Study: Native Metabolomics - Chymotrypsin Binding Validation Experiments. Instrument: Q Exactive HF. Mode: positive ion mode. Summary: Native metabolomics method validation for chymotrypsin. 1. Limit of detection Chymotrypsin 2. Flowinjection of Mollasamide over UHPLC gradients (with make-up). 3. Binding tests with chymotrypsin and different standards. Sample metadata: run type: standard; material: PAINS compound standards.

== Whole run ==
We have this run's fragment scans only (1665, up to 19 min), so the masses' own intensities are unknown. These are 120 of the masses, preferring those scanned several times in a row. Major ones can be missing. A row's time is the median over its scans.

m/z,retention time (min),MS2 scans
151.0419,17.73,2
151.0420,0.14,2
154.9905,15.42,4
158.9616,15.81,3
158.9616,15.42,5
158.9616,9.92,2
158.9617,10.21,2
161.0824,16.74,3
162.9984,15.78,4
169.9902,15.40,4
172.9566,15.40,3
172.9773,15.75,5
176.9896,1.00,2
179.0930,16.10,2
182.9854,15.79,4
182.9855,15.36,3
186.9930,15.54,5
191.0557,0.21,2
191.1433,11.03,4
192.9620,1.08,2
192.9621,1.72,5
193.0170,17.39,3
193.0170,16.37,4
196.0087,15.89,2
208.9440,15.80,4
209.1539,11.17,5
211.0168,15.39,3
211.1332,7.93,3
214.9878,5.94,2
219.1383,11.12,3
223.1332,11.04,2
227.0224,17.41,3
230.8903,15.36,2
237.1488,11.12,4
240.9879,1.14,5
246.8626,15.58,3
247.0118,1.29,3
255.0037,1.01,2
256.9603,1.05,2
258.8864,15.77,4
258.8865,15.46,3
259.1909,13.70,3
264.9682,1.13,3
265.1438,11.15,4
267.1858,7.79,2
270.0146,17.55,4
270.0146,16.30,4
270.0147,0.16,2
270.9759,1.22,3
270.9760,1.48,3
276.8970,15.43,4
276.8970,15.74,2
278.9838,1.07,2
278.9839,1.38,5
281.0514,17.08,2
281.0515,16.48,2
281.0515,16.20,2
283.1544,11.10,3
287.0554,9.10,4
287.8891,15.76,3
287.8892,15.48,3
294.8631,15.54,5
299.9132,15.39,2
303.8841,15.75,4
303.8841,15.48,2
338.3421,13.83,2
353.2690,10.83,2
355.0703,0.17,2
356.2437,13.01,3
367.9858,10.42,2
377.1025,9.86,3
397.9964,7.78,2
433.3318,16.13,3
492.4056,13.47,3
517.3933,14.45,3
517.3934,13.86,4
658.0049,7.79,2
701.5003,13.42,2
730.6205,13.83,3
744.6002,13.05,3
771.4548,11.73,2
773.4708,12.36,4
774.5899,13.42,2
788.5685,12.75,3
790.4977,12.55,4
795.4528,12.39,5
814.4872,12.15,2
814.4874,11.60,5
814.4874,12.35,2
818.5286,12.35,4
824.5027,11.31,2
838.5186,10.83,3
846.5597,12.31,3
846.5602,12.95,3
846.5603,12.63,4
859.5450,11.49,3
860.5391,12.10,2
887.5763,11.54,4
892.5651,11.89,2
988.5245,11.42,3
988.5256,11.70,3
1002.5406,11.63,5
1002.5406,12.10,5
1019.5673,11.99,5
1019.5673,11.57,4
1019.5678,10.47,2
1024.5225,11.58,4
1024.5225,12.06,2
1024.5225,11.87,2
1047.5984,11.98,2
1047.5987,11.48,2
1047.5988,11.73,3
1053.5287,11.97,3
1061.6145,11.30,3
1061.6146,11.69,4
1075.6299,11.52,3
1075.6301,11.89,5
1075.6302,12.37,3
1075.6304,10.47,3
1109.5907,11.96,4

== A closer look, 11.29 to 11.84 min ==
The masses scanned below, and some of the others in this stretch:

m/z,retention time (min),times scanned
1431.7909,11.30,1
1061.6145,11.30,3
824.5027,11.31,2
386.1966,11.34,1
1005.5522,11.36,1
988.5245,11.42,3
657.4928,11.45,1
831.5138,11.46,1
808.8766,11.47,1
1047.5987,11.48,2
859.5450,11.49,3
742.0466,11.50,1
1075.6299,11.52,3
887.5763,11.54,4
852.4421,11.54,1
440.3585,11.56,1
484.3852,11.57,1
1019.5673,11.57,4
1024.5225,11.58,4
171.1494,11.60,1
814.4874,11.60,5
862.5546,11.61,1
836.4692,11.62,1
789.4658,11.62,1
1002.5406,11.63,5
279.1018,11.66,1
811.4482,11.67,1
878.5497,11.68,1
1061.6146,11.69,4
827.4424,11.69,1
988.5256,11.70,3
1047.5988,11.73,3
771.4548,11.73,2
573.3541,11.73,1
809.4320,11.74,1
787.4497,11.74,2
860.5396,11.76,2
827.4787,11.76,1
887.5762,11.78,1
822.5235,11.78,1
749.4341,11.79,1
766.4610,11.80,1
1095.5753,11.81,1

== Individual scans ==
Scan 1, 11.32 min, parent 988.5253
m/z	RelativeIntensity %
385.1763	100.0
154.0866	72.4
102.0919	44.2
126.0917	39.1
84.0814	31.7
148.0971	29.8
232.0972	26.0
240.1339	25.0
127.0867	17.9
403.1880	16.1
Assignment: Likely FR2, C=C1C(=O)NC(C)C(=O)N(C)C(C)C(=O)NC(C(OC(=O)C(NC(C)=O)C(O)C(C)C)C(C)C)C(=O)N(C)C(C(C)OC)C(=O)OC(C(C)C)C(NC(C)=O)C(=O)OC(Cc2ccccc2)C(=O)N1C or a close isomer (C48H73N7O15, [M+H]+).
Candidates for C48H73N7O15 [M+H]+, with the chance of each: FR2, C=C1C(=O)NC(C)C(=O)N(C)C(C)C(=O)NC(C(OC(=O)C(NC(C)=O)C(O)C(C)C)C(C)C)C(=O)N(C)C(C(C)OC)C(=O)OC(C(C)C)C(NC(C)=O)C(=O)OC(Cc2ccccc2)C(=O)N1C (20%); C=C(C(=O)NC(C)C(=O)N(C)C(C)C(=O)NC(C(=O)N(C)C(C(=O)O)C(C)OC)C(OC(=O)C(NC(C)=O)C(O)C(C)C)C(C)C)N(C)C(=O)C(Cc1ccccc1)OC(=O)C(=CC(C)C)NC(C)=O (5%); other (75%)
Annotated peaks: 84.0814 = C5H10N+; 102.0919 = C5H12NO+; 126.0917 = C7H12NO+; 127.0867 = C6H11N2O+; 148.0971 = C6H14NO3+; 154.0866 = C8H12NO2+; 232.0972 = C13H14NO3+; 240.1339 = C9H16N6O2+•; 403.1880 = C21H27N2O6+

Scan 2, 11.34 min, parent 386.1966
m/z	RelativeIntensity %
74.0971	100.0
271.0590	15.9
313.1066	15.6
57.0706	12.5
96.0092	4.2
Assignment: Fragments with one fitting formula: 74.0971 C4H12N+. Tentative formulas, best first: C22H28NO5+ 0.44. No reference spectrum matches.

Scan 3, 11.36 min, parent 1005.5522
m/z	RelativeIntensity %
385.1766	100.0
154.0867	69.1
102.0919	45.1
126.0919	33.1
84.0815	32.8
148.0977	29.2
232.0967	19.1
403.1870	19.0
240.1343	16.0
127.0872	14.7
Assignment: Comes out with scan 1, and together they fit one molecule, C48H73N7O15, as [M+H]+ there and [M+NH4]+ here. [M+NH4]+ of C48H73N7O15; a weak lead is FR2, C=C1C(=O)NC(C)C(=O)N(C)C(C)C(=O)NC(C(OC(=O)C(NC(C)=O)C(O)C(C)C)C(C)C)C(=O)N(C)C(C(C)OC)C(=O)OC(C(C)C)C(NC(C)=O)C(=O)OC(Cc2ccccc2)C(=O)N1C or something close to it.
Candidates for C48H73N7O15 [M+NH4]+, with the chance of each: FR2, C=C1C(=O)NC(C)C(=O)N(C)C(C)C(=O)NC(C(OC(=O)C(NC(C)=O)C(O)C(C)C)C(C)C)C(=O)N(C)C(C(C)OC)C(=O)OC(C(C)C)C(NC(C)=O)C(=O)OC(Cc2ccccc2)C(=O)N1C (34%); other (66%)
Annotated peaks: 84.0815 = C5H10N+; 102.0919 = C5H12NO+; 126.0919 = C7H12NO+; 127.0872 = C6H11N2O+; 148.0977 = C6H14NO3+; 154.0867 = C8H12NO2+; 232.0967 = C11H12N4O2+•; 240.1343 = C11H18N3O3+; 385.1766 = C21H25N2O5+

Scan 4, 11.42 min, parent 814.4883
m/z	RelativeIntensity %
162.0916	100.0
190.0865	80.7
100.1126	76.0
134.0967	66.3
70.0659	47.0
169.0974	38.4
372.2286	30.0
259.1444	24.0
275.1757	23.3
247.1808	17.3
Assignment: Ion C45H64N7O7+, likely [M+H]+ of C45H63N7O7; structure open. Likely class: Carboxylic acids and derivatives.
Candidates for C45H63N7O7 [M+H]+, with the chance of each: Lingaoamide, CCC(C)C1NC(=O)C(Cc2ccccc2)N(C)C(=O)C2CCCN2C(=O)C(C)NC(=O)C2CCCN2C(=O)C(Cc2ccccc2)NC(=O)C(CC(C)C)N(C)C1=O (12%); CC(C)CC1NC(=O)C(Cc2ccccc2)N(C)C(=O)C2CCCN2C(=O)C(C)NC(=O)C2CCCN2C(=O)C(Cc2ccccc2)NC(=O)C(CC(C)C)N(C)C1=O (in silico) (6%); other (82%)
Annotated peaks: 70.0659 = C4H8N+; 100.1126 = C6H14N+; 134.0967 = C9H12N+; 162.0916 = C10H12NO+; 169.0974 = C8H13N2O2+; 190.0865 = C11H12NO2+; 247.1808 = C15H23N2O+; 259.1444 = C15H19N2O2+; 275.1757 = C16H23N2O2+

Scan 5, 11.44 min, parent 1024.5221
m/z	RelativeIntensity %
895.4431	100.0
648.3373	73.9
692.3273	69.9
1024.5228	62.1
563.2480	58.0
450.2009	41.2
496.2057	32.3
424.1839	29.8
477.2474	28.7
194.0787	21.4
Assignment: Ion formula C49H75N7NaO15+; adduct and structure open. This ion alone may not settle the call.

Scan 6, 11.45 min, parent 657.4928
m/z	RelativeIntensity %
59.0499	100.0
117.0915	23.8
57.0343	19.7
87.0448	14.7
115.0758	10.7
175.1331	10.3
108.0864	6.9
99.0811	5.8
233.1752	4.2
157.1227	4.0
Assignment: Fragments with one fitting formula: 117.0915 C6H13O2+, 115.0758 C6H11O2+, 99.0811 C6H11O+, 87.0448 C4H7O2+. Formula: undetermined. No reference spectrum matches.

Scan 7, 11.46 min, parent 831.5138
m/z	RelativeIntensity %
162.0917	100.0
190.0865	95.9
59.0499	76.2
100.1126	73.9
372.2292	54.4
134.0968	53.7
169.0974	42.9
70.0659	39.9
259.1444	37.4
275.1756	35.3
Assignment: Ion C45H67N8O7+, likely [M+NH4]+ of C45H63N7O7; structure open.
Candidates for C45H63N7O7 [M+NH4]+, with the chance of each: Lingaoamide, CCC(C)C1NC(=O)C(Cc2ccccc2)N(C)C(=O)C2CCCN2C(=O)C(C)NC(=O)C2CCCN2C(=O)C(Cc2ccccc2)NC(=O)C(CC(C)C)N(C)C1=O (20%); other (80%)
Annotated peaks: 59.0499 = C3H7O+; 70.0659 = C4H8N+; 100.1126 = C6H14N+; 134.0968 = C9H12N+; 162.0917 = C10H12NO+; 169.0974 = C8H13N2O2+; 190.0865 = C11H12NO2+; 259.1444 = C15H19N2O2+; 275.1756 = C16H23N2O2+; 372.2292 = C21H30N3O3+

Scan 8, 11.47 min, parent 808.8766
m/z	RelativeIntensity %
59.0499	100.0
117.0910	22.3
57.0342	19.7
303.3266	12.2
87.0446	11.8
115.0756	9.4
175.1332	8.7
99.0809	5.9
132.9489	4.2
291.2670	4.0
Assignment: Fragments with one fitting formula: 115.0756 C6H11O2+, 99.0809 C6H11O+, 87.0446 C4H7O2+. Formula: undetermined. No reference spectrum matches.

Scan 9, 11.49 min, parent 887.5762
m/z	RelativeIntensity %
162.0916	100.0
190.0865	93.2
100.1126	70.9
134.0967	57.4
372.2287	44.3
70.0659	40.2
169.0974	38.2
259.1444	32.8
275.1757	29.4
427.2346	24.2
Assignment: Fragments with one fitting formula: 169.0974 C8H13N2O2+, 162.0916 C10H12NO+, 134.0967 C9H12N+, 100.1126 C6H14N+, 70.0659 C4H8N+. Formula: undetermined. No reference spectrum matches.

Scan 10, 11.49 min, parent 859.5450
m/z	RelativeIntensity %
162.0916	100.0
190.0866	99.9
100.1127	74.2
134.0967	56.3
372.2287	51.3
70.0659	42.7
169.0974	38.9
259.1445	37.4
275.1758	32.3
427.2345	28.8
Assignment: Fragments with one fitting formula: 169.0974 C8H13N2O2+, 162.0916 C10H12NO+, 134.0967 C9H12N+, 100.1127 C6H14N+, 70.0659 C4H8N+. Formula: undetermined. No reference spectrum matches.

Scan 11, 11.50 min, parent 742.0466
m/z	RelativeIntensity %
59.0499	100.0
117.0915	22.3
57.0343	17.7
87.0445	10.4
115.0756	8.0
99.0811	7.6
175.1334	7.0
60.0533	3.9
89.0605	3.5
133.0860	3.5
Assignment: Fragments with one fitting formula: 117.0915 C6H13O2+, 115.0756 C6H11O2+, 99.0811 C6H11O+, 87.0445 C4H7O2+. Formula: undetermined. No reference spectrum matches.

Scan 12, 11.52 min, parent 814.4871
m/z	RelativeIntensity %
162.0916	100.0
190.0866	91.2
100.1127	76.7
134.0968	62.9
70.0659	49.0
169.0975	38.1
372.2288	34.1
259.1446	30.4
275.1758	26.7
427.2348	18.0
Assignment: Ion C45H64N7O7+, likely [M+H]+ of C45H63N7O7; structure open. Likely class: Carboxylic acids and derivatives.
Candidates for C45H63N7O7 [M+H]+, with the chance of each: Lingaoamide, CCC(C)C1NC(=O)C(Cc2ccccc2)N(C)C(=O)C2CCCN2C(=O)C(C)NC(=O)C2CCCN2C(=O)C(Cc2ccccc2)NC(=O)C(CC(C)C)N(C)C1=O (12%); CC(C)CC1NC(=O)C(Cc2ccccc2)N(C)C(=O)C2CCCN2C(=O)C(C)NC(=O)C2CCCN2C(=O)C(Cc2ccccc2)NC(=O)C(CC(C)C)N(C)C1=O (in silico) (6%); other (82%)
Annotated peaks: 70.0659 = C4H8N+; 100.1127 = C6H14N+; 134.0968 = C9H12N+; 162.0916 = C10H12NO+; 169.0975 = C8H13N2O2+; 190.0866 = C11H12NO2+; 259.1446 = C15H19N2O2+; 275.1758 = C16H23N2O2+; 372.2288 = C21H30N3O3+; 427.2348 = C23H31N4O4+

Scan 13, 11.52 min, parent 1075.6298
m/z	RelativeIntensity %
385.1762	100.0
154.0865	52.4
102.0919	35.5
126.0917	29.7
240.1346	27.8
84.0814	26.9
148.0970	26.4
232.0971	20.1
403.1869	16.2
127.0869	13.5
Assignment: [M+NH4]+ of C53H83N7O15; a weak lead is C=C1C(=O)NC(C)C(=O)N(C)C(C)C(=O)NC(C(OC(=O)C(NC(=O)CC)C(OC(C)(C)C)C(C)C)C(C)C)C(=O)N(C)C(C(C)OC)C(=O)OC(C(C)C)C(NC(C)=O)C(=O)OC(Cc2ccccc2)C(=O)N1C or something close to it. Likely class: Peptidomimetics.
Candidates for C53H83N7O15 [M+NH4]+, with the chance of each: C=C1C(=O)NC(C)C(=O)N(C)C(C)C(=O)NC(C(OC(=O)C(NC(=O)CC)C(OC(C)(C)C)C(C)C)C(C)C)C(=O)N(C)C(C(C)OC)C(=O)OC(C(C)C)C(NC(C)=O)C(=O)OC(Cc2ccccc2)C(=O)N1C (35%); other (65%)
Annotated peaks: 84.0814 = C5H10N+; 102.0919 = C5H12NO+; 126.0917 = C7H12NO+; 127.0869 = C6H11N2O+; 148.0970 = C6H14NO3+; 154.0865 = C8H12NO2+; 232.0971 = C13H14NO3+; 240.1346 = C11H18N3O3+

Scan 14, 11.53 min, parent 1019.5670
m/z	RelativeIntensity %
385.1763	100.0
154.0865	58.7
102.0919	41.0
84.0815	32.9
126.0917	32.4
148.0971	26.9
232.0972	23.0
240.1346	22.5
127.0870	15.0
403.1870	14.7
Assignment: Likely C=C1C(=O)NC(C)C(=O)N(C)C(C)C(=O)NC(C(OC(=O)C(NC(=O)CC)C(O)C(C)C)C(C)C)C(=O)N(C)C(C(C)OC)C(=O)OC(C(C)C)C(NC(C)=O)C(=O)OC(Cc2ccccc2)C(=O)N1C or a close isomer (C49H75N7O15, [M+NH4]+).
Candidates for C49H75N7O15 [M+NH4]+, with the chance of each: C=C1C(=O)NC(C)C(=O)N(C)C(C)C(=O)NC(C(OC(=O)C(NC(=O)CC)C(O)C(C)C)C(C)C)C(=O)N(C)C(C(C)OC)C(=O)OC(C(C)C)C(NC(C)=O)C(=O)OC(Cc2ccccc2)C(=O)N1C (34%); other (66%)
Annotated peaks: 84.0815 = C5H10N+; 102.0919 = C5H12NO+; 126.0917 = C7H12NO+; 127.0870 = C6H11N2O+; 148.0971 = C6H14NO3+; 154.0865 = C8H12NO2+; 232.0972 = C13H14NO3+; 240.1346 = C11H18N3O3+

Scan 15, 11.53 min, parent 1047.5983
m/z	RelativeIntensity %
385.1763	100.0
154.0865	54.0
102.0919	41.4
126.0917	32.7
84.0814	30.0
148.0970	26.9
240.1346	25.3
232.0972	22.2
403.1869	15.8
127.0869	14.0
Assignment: Fragments with one fitting formula: 154.0865 C8H12NO2+, 148.0970 C6H14NO3+, 127.0869 C6H11N2O+, 126.0917 C7H12NO+, 102.0919 C5H12NO+, 84.0814 C5H10N+. Formula: undetermined. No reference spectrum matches.

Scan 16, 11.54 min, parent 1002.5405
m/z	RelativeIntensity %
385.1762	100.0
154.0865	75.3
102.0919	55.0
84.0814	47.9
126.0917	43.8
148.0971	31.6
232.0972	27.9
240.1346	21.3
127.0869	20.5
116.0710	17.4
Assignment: Comes out with scan 14, and together they fit one molecule, C49H75N7O15, as [M+NH4]+ there and [M+H]+ here. Likely C=C1C(=O)NC(C)C(=O)N(C)C(C)C(=O)NC(C(OC(=O)C(NC(=O)CC)C(O)C(C)C)C(C)C)C(=O)N(C)C(C(C)OC)C(=O)OC(C(C)C)C(NC(C)=O)C(=O)OC(Cc2ccccc2)C(=O)N1C or a close isomer (C49H75N7O15, [M+H]+).
Candidates for C49H75N7O15 [M+H]+, with the chance of each: C=C1C(=O)NC(C)C(=O)N(C)C(C)C(=O)NC(C(OC(=O)C(NC(=O)CC)C(O)C(C)C)C(C)C)C(=O)N(C)C(C(C)OC)C(=O)OC(C(C)C)C(NC(C)=O)C(=O)OC(Cc2ccccc2)C(=O)N1C (48%); C=C(C(=O)NC(C)C(=O)N(C)C(C)C(=O)NC(C(=O)N(C)C(C(=O)O)C(C)OC)C(OC(=O)C(NC(=O)CC)C(O)C(C)C)C(C)C)N(C)C(=O)C(Cc1ccccc1)OC(=O)C(=CC(C)C)NC(C)=O (3%); other (49%)
Annotated peaks: 84.0814 = C5H10N+; 102.0919 = C5H12NO+; 116.0710 = C5H10NO2+; 126.0917 = C7H12NO+; 127.0869 = C6H11N2O+; 148.0971 = C6H14NO3+; 154.0865 = C8H12NO2+; 232.0972 = C13H14NO3+; 240.1346 = C11H18N3O3+

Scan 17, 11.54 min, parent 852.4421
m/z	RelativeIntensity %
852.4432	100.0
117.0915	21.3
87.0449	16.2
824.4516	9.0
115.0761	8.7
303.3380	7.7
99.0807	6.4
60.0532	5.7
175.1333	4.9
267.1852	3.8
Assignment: Appears at about the same time as scan 4, and together they fit one molecule, C45H63N7O7, as [M+H]+ there and [M+K]+ here. So this ion is probably C45H63KN7O7+.
Annotated peaks: 87.0449 = C4H7O2+; 99.0807 = C6H11O+; 115.0761 = C6H11O2+; 117.0915 = C6H13O2+; 175.1333 = C9H19O3+; 267.1852 = C13H28KN2O+; 824.4516 = C44H63KN7O6+ (CO lost); 852.4432 = precursor

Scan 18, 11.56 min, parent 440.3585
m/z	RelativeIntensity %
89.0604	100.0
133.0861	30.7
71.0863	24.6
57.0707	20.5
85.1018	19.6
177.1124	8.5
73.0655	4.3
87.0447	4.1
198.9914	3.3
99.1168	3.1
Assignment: [M+NH4]+ of C22H46O7; a weak lead is CCCCCCCCCCOCCOCCOCCOCCOCCOCCO or something close to it. Likely class: Organooxygen compounds.
Annotated peaks: 57.0707 = C4H9+; 71.0863 = C5H11+; 73.0655 = C4H9O+; 85.1018 = C6H13+; 87.0447 = C4H7O2+; 89.0604 = C4H9O2+; 133.0861 = C6H13O3+; 177.1124 = C8H17O4+

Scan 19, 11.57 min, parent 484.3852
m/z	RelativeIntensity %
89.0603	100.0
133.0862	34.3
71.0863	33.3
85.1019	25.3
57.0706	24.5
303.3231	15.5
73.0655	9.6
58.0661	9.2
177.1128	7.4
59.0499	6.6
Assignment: [M+NH4]+ of C24H50O8; a weak lead is CCCCCCCCCCOCCOCCOCCOCCOCCOCCOCCO or something close to it. Likely class: Organooxygen compounds.
Annotated peaks: 57.0706 = C4H9+; 59.0499 = C3H7O+; 71.0863 = C5H11+; 73.0655 = C4H9O+; 85.1019 = C6H13+; 89.0603 = C4H9O2+; 133.0862 = C6H13O3+; 177.1128 = C8H17O4+

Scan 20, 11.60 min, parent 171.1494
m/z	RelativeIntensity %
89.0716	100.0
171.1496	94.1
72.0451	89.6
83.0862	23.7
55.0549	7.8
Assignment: Ion C9H19N2O+, likely [M+H]+ of C9H18N2O; structure open.
Candidates for C9H18N2O [M+H]+, with the chance of each: 3-Cyclohexyl-1,1-dimethylurea, CN(C)C(=O)NC1CCCCC1 (24%); other (76%)
Annotated peaks: 55.0549 = C4H7+; 72.0451 = C3H6NO+ (C6H13N lost); 83.0862 = C6H11+ (C3H8N2O lost); 89.0716 = C3H9N2O+ (C6H10 lost); 171.1496 = precursor

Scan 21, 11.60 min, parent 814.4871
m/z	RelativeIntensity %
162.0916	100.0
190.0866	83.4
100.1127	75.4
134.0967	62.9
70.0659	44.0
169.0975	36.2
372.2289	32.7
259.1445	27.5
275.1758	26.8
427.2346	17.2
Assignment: Ion C45H64N7O7+, likely [M+H]+ of C45H63N7O7; structure open. Likely class: Carboxylic acids and derivatives.
Candidates for C45H63N7O7 [M+H]+, with the chance of each: Lingaoamide, CCC(C)C1NC(=O)C(Cc2ccccc2)N(C)C(=O)C2CCCN2C(=O)C(C)NC(=O)C2CCCN2C(=O)C(Cc2ccccc2)NC(=O)C(CC(C)C)N(C)C1=O (12%); CC(C)CC1NC(=O)C(Cc2ccccc2)N(C)C(=O)C2CCCN2C(=O)C(C)NC(=O)C2CCCN2C(=O)C(Cc2ccccc2)NC(=O)C(CC(C)C)N(C)C1=O (in silico) (6%); other (82%)
Annotated peaks: 70.0659 = C4H8N+; 100.1127 = C6H14N+; 134.0967 = C9H12N+; 162.0916 = C10H12NO+; 169.0975 = C8H13N2O2+; 190.0866 = C11H12NO2+; 259.1445 = C15H19N2O2+; 275.1758 = C16H23N2O2+; 372.2289 = C21H30N3O3+

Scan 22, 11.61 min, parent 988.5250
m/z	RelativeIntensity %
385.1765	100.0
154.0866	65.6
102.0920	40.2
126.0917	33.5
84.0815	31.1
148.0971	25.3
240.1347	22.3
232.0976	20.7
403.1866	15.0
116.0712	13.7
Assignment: Likely FR2, C=C1C(=O)NC(C)C(=O)N(C)C(C)C(=O)NC(C(OC(=O)C(NC(C)=O)C(O)C(C)C)C(C)C)C(=O)N(C)C(C(C)OC)C(=O)OC(C(C)C)C(NC(C)=O)C(=O)OC(Cc2ccccc2)C(=O)N1C or a close isomer (C48H73N7O15, [M+H]+).
Candidates for C48H73N7O15 [M+H]+, with the chance of each: FR2, C=C1C(=O)NC(C)C(=O)N(C)C(C)C(=O)NC(C(OC(=O)C(NC(C)=O)C(O)C(C)C)C(C)C)C(=O)N(C)C(C(C)OC)C(=O)OC(C(C)C)C(NC(C)=O)C(=O)OC(Cc2ccccc2)C(=O)N1C (20%); C=C(C(=O)NC(C)C(=O)N(C)C(C)C(=O)NC(C(=O)N(C)C(C(=O)O)C(C)OC)C(OC(=O)C(NC(C)=O)C(O)C(C)C)C(C)C)N(C)C(=O)C(Cc1ccccc1)OC(=O)C(=CC(C)C)NC(C)=O (5%); other (75%)
Annotated peaks: 84.0815 = C5H10N+; 102.0920 = C5H12NO+; 116.0712 = C5H10NO2+; 126.0917 = C7H12NO+; 148.0971 = C6H14NO3+; 154.0866 = C8H12NO2+; 232.0976 = C13H14NO3+; 240.1347 = C11H18N3O3+; 385.1765 = C21H25N2O5+; 403.1866 = C19H25N5O5+•

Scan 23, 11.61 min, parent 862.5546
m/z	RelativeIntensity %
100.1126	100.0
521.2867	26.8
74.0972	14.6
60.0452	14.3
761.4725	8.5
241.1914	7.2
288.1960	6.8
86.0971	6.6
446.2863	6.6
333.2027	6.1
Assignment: Fragments with one fitting formula: 100.1126 C6H14N+, 86.0971 C5H12N+, 74.0972 C4H12N+. Formula: undetermined. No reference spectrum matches.

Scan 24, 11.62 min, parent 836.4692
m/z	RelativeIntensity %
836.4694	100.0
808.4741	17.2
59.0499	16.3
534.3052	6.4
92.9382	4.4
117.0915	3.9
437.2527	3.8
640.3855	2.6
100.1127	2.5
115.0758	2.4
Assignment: Elutes with scan 4, and the two masses fit one molecule, C45H63N7O7, as [M+H]+ there and [M+Na]+ here. That would make the ion C45H63N7NaO7+.
Annotated peaks: 59.0499 = C3H7O+; 100.1127 = C6H14N+; 115.0758 = C6H11O2+; 117.0915 = C6H13O2+; 534.3052 = C25H40N7O6+; 808.4741 = C44H63N7NaO6+ (CO lost); 836.4694 = precursor

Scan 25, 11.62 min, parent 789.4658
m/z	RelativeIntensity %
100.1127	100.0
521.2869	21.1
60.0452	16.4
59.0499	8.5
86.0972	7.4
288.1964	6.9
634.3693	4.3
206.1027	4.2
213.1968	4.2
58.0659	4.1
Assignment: Ion C41H65N4O11+, likely [M+H]+ of C41H64N4O11; structure open. Likely class: Peptidomimetics.
Annotated peaks: 58.0659 = C3H8N+; 59.0499 = C3H7O+; 60.0452 = C2H6NO+; 86.0972 = C5H12N+; 100.1127 = C6H14N+; 206.1027 = C8H16NO5+; 213.1968 = C12H25N2O+; 288.1964 = C18H26NO2+; 521.2869 = C27H41N2O8+

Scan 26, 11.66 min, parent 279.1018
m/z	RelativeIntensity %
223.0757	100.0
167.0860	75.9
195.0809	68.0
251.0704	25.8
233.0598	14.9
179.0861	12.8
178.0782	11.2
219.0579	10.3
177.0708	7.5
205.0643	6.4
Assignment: Ion formula C18H15O3+; adduct and structure open.
Annotated peaks: 167.0860 = C13H11+; 177.0708 = C14H9+; 178.0782 = C14H10+•; 179.0861 = C14H11+; 195.0809 = C14H11O+ (C4H4O2 lost); 223.0757 = C15H11O2+ (C3H4O lost); 233.0598 = C16H9O2+ (C2H6O lost); 251.0704 = C16H11O3+ (C2H4 lost)

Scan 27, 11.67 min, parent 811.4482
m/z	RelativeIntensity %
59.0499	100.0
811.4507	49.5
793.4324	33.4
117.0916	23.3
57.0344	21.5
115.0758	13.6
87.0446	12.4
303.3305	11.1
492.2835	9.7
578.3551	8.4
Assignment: Comes out with scan 25, and the two masses fit one molecule, C41H64N4O11, as [M+H]+ there and [M+Na]+ here. That would make the ion C41H64N4NaO11+.
Annotated peaks: 57.0344 = C3H5O+; 59.0499 = C3H7O+; 87.0446 = C4H7O2+; 115.0758 = C6H11O2+; 117.0916 = C6H13O2+; 492.2835 = C23H42NO10+; 811.4507 = precursor

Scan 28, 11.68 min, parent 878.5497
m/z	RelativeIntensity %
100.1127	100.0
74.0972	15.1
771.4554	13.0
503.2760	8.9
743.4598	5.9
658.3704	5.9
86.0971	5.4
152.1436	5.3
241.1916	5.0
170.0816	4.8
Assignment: Fragments with one fitting formula: 152.1436 C10H18N+, 100.1127 C6H14N+, 86.0971 C5H12N+, 74.0972 C4H12N+. Formula: undetermined. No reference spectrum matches.

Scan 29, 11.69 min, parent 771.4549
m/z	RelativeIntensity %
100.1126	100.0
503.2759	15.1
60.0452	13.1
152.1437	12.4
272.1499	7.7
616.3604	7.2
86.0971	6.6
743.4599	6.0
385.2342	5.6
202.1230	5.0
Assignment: Best ion formula, uncertain: C41H63N4O10+. Likely class: Peptidomimetics.
Annotated peaks: 60.0452 = C2H6NO+; 86.0971 = C5H12N+; 100.1126 = C6H14N+; 152.1437 = C10H18N+; 202.1230 = C13H16NO+; 272.1499 = C13H22NO5+; 385.2342 = C19H33N2O6+; 503.2759 = C27H39N2O7+; 616.3604 = C33H50N3O8+; 743.4599 = C40H63N4O9+ (CO lost)

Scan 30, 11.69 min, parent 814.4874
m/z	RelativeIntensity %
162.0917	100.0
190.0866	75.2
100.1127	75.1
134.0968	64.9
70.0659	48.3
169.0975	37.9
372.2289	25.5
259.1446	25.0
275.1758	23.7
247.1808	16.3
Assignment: Ion C45H64N7O7+, likely [M+H]+ of C45H63N7O7; structure open. Likely class: Carboxylic acids and derivatives.
Candidates for C45H63N7O7 [M+H]+, with the chance of each: Lingaoamide, CCC(C)C1NC(=O)C(Cc2ccccc2)N(C)C(=O)C2CCCN2C(=O)C(C)NC(=O)C2CCCN2C(=O)C(Cc2ccccc2)NC(=O)C(CC(C)C)N(C)C1=O (12%); CC(C)CC1NC(=O)C(Cc2ccccc2)N(C)C(=O)C2CCCN2C(=O)C(C)NC(=O)C2CCCN2C(=O)C(Cc2ccccc2)NC(=O)C(CC(C)C)N(C)C1=O (in silico) (6%); other (82%)
Annotated peaks: 70.0659 = C4H8N+; 100.1127 = C6H14N+; 134.0968 = C9H12N+; 162.0917 = C10H12NO+; 169.0975 = C8H13N2O2+; 190.0866 = C11H12NO2+; 247.1808 = C15H23N2O+; 259.1446 = C15H19N2O2+; 275.1758 = C16H23N2O2+; 372.2289 = C21H30N3O3+

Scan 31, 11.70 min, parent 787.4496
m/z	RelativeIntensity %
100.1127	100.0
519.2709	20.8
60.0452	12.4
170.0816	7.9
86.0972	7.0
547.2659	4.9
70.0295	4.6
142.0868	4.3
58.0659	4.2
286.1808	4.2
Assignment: Fragments with one fitting formula: 170.0816 C8H12NO3+, 100.1127 C6H14N+, 86.0972 C5H12N+. Formula: undetermined. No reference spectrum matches.

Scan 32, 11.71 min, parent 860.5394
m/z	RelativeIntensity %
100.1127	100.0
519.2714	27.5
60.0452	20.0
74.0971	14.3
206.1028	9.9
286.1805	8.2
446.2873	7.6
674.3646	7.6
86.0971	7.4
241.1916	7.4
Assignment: Fragments with one fitting formula: 100.1127 C6H14N+, 86.0971 C5H12N+, 74.0971 C4H12N+. Formula: undetermined. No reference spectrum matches.

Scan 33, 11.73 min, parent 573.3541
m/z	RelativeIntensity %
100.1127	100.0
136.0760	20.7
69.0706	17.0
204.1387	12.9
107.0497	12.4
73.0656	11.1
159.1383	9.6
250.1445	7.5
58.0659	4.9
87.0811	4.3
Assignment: Tentative formulas, best first: C32H49N2O7+ 0.54. If C32H49N2O7+: assigned ions: 250.1445 C14H20NO3+, 204.1387 C13H18NO+, 159.1383 C9H19O2+, 136.0760 C8H10NO+, 107.0497 C7H7O+, 100.1127 C6H14N+, 87.0811 C5H11O+, 73.0656 C4H9O+, 69.0706 C5H9+, 58.0659 C3H8N+. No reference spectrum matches.

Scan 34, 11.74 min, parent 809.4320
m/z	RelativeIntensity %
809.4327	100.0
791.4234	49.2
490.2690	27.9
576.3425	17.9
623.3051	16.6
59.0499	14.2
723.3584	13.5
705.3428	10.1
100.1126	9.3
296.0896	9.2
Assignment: Neutral losses: H2O to 791.4234. Fragments with one fitting formula: 100.1126 C6H14N+. Formula: undetermined. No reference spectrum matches.

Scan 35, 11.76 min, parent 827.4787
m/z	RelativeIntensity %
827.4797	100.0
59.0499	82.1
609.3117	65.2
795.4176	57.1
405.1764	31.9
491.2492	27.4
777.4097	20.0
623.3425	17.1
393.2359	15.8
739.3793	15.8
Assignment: Formula: undetermined. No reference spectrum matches.

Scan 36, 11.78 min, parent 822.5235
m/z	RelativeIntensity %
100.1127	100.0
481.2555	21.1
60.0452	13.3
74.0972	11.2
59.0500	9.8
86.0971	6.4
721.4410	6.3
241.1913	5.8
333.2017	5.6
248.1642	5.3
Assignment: Fragments with one fitting formula: 100.1127 C6H14N+, 86.0971 C5H12N+, 74.0972 C4H12N+. Formula: undetermined. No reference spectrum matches.

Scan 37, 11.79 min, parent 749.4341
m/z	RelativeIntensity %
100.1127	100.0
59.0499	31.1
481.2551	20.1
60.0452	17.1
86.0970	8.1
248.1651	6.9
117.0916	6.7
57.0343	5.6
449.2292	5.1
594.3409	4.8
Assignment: Fragments with one fitting formula: 117.0916 C6H13O2+, 100.1127 C6H14N+, 86.0970 C5H12N+. Formula: undetermined. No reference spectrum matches.

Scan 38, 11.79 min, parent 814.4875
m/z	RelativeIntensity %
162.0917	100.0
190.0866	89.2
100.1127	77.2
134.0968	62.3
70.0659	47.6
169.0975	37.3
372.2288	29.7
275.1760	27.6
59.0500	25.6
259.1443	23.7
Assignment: Ion C45H64N7O7+, likely [M+H]+ of C45H63N7O7; structure open. Likely class: Carboxylic acids and derivatives.
Candidates for C45H63N7O7 [M+H]+, with the chance of each: Lingaoamide, CCC(C)C1NC(=O)C(Cc2ccccc2)N(C)C(=O)C2CCCN2C(=O)C(C)NC(=O)C2CCCN2C(=O)C(Cc2ccccc2)NC(=O)C(CC(C)C)N(C)C1=O (12%); CC(C)CC1NC(=O)C(Cc2ccccc2)N(C)C(=O)C2CCCN2C(=O)C(C)NC(=O)C2CCCN2C(=O)C(Cc2ccccc2)NC(=O)C(CC(C)C)N(C)C1=O (in silico) (6%); other (82%)
Annotated peaks: 59.0500 = C3H7O+; 70.0659 = C4H8N+; 100.1127 = C6H14N+; 134.0968 = C9H12N+; 162.0917 = C10H12NO+; 169.0975 = C8H13N2O2+; 190.0866 = C11H12NO2+; 259.1443 = C15H19N2O2+; 275.1760 = C16H23N2O2+; 372.2288 = C21H30N3O3+

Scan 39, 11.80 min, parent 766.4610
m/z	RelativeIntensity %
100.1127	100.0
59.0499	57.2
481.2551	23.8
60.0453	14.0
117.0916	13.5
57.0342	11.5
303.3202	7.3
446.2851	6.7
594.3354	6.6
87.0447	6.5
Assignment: Fragments with one fitting formula: 117.0916 C6H13O2+, 100.1127 C6H14N+, 87.0447 C4H7O2+. Formula: undetermined. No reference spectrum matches.

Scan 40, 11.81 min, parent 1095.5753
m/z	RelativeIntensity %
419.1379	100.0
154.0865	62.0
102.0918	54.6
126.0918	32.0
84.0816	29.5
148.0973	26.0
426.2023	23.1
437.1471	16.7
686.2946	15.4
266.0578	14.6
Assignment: Fragments with one fitting formula: 154.0865 C8H12NO2+, 148.0973 C6H14NO3+, 126.0918 C7H12NO+, 102.0918 C5H12NO+, 84.0816 C5H10N+. Formula: undetermined. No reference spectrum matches.

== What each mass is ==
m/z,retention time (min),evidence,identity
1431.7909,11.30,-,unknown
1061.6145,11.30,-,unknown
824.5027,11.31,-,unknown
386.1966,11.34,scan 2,unknown
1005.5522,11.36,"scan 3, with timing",probably [M+NH4]+ of the molecule that gives 988.5245 (likely FR2 or an isomer)
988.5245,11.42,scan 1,"likely FR2 or an isomer, C48H73N7O15 [M+H]+"
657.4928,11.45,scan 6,unknown
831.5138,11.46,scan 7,probably C45H63N7O7 [M+NH4]+
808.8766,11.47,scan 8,unknown
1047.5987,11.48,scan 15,unknown
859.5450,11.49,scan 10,unknown
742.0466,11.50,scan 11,unknown
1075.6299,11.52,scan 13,"tentatively C=C1C(=O)NC(C)C(=O)N(C)C(C)C(=O)NC(C(OC(=O)C(NC(=O)CC)C(OC(C)(C)C)C(C)C)C(C)C)C(=O)N(C)C(C(C)OC)C(=O)OC(C(C)C)C(NC(C)=O)C(=O)OC(Cc2ccccc2)C(=O)N1C or an isomer, C53H83N7O15 [M+NH4]+"
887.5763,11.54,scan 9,unknown
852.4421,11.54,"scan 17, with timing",probably [M+K]+ of the molecule that gives 814.4874 (C45H63N7O7)
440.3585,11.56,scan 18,"tentatively CCCCCCCCCCOCCOCCOCCOCCOCCOCCO or an isomer, C22H46O7 [M+NH4]+, usually a lab contaminant"
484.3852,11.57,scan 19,"tentatively CCCCCCCCCCOCCOCCOCCOCCOCCOCCOCCO or an isomer, C24H50O8 [M+NH4]+, usually a lab contaminant"
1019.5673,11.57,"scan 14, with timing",probably [M+NH4]+ of the molecule that gives 1002.5406 (C49H75N7O15)
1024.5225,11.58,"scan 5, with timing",probably [M+Na]+ of the molecule that gives 1002.5406 (C49H75N7O15)
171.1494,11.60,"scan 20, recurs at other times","probably C9H18N2O [M+H]+ (perhaps background, or a peak's tail)"
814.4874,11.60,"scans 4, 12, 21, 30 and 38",probably C45H63N7O7 [M+H]+
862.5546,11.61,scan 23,unknown
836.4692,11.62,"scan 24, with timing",probably [M+Na]+ of the molecule that gives 814.4874 (C45H63N7O7)
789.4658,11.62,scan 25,probably C41H64N4O11 [M+H]+
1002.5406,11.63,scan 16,"likely C=C1C(=O)NC(C)C(=O)N(C)C(C)C(=O)NC(C(OC(=O)C(NC(=O)CC)C(O)C(C)C)C(C)C)C(=O)N(C)C(C(C)OC)C(=O)OC(C(C)C)C(NC(C)=O)C(=O)OC(Cc2ccccc2)C(=O)N1C or an isomer, C49H75N7O15 [M+H]+"
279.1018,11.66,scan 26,C18H15O3+
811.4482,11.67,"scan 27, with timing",probably [M+Na]+ of the molecule that gives 789.4658 (C41H64N4O11)
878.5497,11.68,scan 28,unknown
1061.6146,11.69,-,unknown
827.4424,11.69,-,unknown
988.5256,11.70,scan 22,"likely FR2 or an isomer, C48H73N7O15 [M+H]+"
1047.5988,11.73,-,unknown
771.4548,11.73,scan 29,tentatively C41H63N4O10+
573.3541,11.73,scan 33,unknown
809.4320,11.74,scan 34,unknown
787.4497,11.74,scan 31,unknown
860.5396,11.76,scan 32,unknown
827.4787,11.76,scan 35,unknown
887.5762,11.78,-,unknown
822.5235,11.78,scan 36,unknown
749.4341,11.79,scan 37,unknown
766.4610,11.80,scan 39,unknown
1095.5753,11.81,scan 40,unknown

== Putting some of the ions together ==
- At 11.42 min, 2 masses probably come from one molecule, likely FR2 or an isomer (C48H73N7O15): 988.5245 [M+H]+ and 1005.5522 [M+NH4]+.
- At 11.60 min, 3 masses probably come from one molecule, C45H63N7O7: 814.4874 [M+H]+, 836.4692 [M+Na]+ and 852.4421 [M+K]+.
- At 11.62 min, 2 masses probably come from one molecule, C41H64N4O11: 789.4658 [M+H]+ and 811.4482 [M+Na]+.
- At 11.63 min, 3 masses probably come from one molecule, likely C=C1C(=O)NC(C)C(=O)N(C)C(C)C(=O)NC(C(OC(=O)C(NC(=O)CC)C(O)C(C)C)C(C)C)C(=O)N(C)C(C(C)OC)C(=O)OC(C(C)C)C(NC(C)=O)C(=O)OC(Cc2ccccc2)C(=O)N1C or an isomer (C49H75N7O15): 1002.5406 [M+H]+, 1024.5225 [M+Na]+ and 1019.5673 [M+NH4]+.